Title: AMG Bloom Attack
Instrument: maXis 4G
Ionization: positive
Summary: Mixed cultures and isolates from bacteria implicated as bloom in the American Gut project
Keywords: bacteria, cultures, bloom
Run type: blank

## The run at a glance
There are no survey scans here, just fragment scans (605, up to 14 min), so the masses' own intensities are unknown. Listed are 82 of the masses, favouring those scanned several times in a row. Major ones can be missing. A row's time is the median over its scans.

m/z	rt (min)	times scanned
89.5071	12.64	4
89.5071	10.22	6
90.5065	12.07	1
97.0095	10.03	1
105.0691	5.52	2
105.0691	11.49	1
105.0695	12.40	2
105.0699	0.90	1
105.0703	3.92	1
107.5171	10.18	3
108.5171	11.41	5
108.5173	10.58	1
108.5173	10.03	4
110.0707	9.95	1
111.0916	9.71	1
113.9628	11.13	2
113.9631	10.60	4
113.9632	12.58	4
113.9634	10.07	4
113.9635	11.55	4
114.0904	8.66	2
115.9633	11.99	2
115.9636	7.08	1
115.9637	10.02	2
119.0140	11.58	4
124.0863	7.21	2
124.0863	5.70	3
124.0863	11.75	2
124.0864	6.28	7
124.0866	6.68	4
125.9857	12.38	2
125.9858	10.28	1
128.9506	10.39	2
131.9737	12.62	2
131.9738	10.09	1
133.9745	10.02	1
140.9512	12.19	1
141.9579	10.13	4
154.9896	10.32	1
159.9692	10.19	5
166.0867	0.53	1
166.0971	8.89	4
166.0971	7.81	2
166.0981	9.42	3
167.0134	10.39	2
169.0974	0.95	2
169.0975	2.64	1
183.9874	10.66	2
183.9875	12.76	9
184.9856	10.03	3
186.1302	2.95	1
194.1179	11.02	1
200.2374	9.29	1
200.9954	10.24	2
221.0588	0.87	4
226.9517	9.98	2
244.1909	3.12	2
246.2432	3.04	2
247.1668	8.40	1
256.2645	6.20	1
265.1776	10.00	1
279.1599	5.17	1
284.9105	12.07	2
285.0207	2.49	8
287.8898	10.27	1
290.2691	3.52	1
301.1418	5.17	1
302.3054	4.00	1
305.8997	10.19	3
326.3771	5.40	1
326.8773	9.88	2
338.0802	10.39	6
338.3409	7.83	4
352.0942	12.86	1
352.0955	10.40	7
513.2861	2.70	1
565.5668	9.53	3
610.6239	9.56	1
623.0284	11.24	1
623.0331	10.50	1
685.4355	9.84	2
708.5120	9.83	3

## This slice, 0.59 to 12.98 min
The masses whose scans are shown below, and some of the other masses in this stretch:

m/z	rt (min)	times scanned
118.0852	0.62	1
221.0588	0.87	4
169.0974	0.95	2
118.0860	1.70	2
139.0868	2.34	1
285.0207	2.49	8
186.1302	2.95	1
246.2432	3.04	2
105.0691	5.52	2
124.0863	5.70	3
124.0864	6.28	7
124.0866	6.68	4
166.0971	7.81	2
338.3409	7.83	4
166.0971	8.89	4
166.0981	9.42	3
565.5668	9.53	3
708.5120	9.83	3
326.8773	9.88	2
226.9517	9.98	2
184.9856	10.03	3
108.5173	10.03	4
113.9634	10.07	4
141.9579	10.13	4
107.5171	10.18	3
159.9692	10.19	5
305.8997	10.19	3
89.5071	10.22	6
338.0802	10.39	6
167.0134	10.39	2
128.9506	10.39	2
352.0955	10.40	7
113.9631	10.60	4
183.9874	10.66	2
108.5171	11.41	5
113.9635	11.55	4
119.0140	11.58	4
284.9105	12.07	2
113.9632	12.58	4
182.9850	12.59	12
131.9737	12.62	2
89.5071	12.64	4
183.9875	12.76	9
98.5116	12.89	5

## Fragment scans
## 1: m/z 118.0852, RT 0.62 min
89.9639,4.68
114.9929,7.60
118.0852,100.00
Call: Ion formula probably C5H12NO2+. Possibly formed in the source.

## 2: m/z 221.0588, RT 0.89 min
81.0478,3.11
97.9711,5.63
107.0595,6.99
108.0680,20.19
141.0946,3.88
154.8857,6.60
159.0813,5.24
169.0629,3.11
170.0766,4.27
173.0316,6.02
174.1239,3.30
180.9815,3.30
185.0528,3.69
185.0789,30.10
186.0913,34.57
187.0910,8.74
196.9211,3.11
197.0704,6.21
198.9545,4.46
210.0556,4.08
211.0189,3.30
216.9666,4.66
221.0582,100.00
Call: Composition C10H10ClN4+; not identified further. This scan alone may not settle the call.

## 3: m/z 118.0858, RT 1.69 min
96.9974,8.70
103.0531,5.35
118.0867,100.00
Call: Ion formula probably C5H12NO2+. This scan alone may not settle the call.

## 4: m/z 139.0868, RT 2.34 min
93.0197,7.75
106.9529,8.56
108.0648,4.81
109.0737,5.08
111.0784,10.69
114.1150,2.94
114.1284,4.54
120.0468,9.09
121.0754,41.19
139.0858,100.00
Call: Ion C7H11N2O+, likely [M+H]+ of C7H10N2O; structure open. This scan alone may not settle the call. Confidence 0.87.
Annotated peaks: 139.0858 = C7H11N2O+ precursor | 121.0754 = C7H9N2+
Ranked candidates for C7H10N2O [M+H]+: 2-(3-methylpyrazin-2-yl)ethanol, Cc1nccnc1CCO, p=0.27 | 2-(6-methylpyrazin-2-yl)ethanol, Cc1cncc(CCO)n1, p=0.19 | 2-(5-methylpyrazin-2-yl)ethanol, Cc1cnc(CCO)cn1, p=0.04 | 3-(2-methyl-1H-imidazol-5-yl)prop-2-en-1-ol, Cc1ncc(C=CCO)[nH]1, p=0.03 | none of these, p=0.47

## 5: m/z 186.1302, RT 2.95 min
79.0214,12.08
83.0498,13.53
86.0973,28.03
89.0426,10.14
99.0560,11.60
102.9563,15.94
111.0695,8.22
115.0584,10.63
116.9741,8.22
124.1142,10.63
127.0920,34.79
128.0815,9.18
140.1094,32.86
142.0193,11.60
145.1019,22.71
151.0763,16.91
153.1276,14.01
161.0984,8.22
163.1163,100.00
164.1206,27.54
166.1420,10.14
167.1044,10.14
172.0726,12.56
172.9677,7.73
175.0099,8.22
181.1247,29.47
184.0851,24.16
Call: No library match. No formula scored well.

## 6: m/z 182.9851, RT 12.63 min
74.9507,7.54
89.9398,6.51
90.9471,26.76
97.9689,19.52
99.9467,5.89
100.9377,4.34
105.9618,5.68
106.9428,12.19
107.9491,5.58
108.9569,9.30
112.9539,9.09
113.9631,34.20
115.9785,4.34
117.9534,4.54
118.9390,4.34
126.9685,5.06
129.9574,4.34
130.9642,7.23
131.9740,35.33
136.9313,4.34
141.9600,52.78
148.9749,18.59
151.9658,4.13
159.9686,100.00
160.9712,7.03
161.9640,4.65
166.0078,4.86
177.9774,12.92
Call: Reads as inorganic or metal-containing ion. Confidence 0.80.

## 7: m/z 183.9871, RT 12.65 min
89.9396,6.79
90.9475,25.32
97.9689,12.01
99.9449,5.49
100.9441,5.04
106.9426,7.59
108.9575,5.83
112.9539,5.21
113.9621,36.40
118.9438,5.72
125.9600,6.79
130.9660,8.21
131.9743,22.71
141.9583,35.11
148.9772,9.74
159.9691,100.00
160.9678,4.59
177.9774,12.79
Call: Reads as inorganic or metal-containing ion. Confidence 0.80.

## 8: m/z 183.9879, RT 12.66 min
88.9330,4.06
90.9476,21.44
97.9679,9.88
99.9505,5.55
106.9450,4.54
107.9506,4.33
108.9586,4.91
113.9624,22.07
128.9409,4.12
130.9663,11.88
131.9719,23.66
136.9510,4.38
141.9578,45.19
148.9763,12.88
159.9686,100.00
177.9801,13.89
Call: Reads as inorganic or metal-containing ion. Confidence 0.80.

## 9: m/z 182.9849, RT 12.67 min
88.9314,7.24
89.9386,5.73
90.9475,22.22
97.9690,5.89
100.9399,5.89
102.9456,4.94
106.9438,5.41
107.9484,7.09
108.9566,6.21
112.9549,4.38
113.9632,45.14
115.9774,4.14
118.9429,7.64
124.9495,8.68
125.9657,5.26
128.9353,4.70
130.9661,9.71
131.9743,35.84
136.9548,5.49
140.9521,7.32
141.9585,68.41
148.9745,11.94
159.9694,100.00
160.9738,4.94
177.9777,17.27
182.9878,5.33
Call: Reads as inorganic or metal-containing ion. Confidence 0.80.

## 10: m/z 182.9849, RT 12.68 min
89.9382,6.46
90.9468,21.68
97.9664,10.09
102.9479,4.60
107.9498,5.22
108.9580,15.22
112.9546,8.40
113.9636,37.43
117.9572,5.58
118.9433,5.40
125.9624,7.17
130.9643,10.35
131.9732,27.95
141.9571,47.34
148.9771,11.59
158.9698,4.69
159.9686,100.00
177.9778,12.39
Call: Reads as inorganic or metal-containing ion. This scan alone may not settle the call. Confidence 0.78.

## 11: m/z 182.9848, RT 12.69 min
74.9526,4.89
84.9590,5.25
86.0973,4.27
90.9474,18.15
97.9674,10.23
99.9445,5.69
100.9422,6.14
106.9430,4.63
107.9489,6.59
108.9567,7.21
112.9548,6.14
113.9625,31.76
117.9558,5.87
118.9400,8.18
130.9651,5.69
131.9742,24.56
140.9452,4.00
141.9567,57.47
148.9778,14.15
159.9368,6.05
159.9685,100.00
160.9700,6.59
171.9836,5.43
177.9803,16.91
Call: Reads as inorganic or metal-containing ion. Confidence 0.80.

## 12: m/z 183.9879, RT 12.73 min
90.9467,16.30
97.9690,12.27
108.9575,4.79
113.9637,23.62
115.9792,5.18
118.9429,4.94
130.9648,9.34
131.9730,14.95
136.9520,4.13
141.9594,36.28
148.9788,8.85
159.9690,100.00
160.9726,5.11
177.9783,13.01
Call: Reads as inorganic or metal-containing ion. Confidence 0.80.

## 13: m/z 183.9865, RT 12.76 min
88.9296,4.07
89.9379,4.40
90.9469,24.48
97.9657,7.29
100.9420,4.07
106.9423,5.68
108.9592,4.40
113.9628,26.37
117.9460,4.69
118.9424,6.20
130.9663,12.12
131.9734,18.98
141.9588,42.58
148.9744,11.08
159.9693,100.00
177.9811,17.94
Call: Reads as inorganic or metal-containing ion. Confidence 0.80.

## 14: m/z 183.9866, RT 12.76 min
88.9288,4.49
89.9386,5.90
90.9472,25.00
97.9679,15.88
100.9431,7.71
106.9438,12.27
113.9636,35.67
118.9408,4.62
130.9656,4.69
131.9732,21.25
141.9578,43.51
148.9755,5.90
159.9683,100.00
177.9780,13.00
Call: Reads as inorganic or metal-containing ion. Confidence 0.80.

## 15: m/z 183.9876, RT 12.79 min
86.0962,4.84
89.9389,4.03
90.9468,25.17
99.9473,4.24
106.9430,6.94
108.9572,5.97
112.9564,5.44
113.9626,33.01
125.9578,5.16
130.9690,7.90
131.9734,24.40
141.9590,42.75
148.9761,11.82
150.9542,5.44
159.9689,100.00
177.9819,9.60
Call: Reads as inorganic or metal-containing ion. Confidence 0.80.

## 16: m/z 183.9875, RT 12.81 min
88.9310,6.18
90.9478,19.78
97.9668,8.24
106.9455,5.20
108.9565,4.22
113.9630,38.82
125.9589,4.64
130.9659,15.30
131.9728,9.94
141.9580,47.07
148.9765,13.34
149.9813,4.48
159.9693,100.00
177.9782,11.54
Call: Reads as inorganic or metal-containing ion. Confidence 0.80.

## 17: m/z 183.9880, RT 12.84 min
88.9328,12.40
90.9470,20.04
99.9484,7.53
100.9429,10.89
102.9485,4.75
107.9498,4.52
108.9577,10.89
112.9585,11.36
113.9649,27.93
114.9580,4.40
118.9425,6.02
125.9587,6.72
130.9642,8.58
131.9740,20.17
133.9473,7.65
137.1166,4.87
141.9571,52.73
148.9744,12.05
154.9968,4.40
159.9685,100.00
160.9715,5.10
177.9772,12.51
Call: Reads as inorganic or metal-containing ion. Confidence 0.80.

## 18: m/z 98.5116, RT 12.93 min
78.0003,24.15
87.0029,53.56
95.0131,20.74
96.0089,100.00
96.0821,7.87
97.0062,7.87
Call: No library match. No formula scored well.

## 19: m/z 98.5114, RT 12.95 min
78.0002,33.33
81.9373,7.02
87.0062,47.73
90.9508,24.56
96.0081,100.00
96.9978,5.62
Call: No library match. No formula scored well.

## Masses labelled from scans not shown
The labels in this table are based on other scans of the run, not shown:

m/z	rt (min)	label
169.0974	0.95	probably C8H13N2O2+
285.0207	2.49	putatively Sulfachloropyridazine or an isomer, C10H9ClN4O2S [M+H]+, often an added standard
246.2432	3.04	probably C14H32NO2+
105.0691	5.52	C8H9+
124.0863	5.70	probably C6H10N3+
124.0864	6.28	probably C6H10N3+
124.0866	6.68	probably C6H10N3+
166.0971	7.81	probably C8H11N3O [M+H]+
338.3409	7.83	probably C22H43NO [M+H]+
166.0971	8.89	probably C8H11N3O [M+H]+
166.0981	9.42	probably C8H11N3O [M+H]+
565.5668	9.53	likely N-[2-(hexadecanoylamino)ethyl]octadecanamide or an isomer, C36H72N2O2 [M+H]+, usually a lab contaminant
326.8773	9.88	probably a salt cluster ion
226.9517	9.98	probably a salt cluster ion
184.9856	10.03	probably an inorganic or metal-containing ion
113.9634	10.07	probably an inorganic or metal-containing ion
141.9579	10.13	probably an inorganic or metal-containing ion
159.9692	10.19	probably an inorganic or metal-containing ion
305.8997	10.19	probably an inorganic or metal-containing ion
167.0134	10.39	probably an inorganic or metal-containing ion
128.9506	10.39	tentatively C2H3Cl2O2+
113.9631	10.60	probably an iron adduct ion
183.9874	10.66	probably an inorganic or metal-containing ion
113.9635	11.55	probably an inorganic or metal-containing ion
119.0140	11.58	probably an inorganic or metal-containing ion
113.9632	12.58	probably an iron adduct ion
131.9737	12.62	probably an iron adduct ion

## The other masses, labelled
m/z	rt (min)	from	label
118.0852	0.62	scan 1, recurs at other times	tentatively C5H12NO2+ (perhaps background, or a peak's tail)
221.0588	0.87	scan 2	probably C10H10ClN4+
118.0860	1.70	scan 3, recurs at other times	tentatively C5H12NO2+ (perhaps background, or a peak's tail)
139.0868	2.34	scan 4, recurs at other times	probably C7H10N2O [M+H]+ (perhaps background, or a peak's tail)
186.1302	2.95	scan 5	unassigned
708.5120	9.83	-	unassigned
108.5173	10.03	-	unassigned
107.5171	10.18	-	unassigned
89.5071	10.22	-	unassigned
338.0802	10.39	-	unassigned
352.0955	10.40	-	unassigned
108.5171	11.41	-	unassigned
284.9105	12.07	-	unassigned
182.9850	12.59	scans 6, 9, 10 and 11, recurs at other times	probably an inorganic or metal-containing ion (perhaps background, or a peak's tail)
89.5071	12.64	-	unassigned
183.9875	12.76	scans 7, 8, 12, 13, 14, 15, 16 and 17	probably an inorganic or metal-containing ion
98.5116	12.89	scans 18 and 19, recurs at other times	unassigned (perhaps background, or a peak's tail)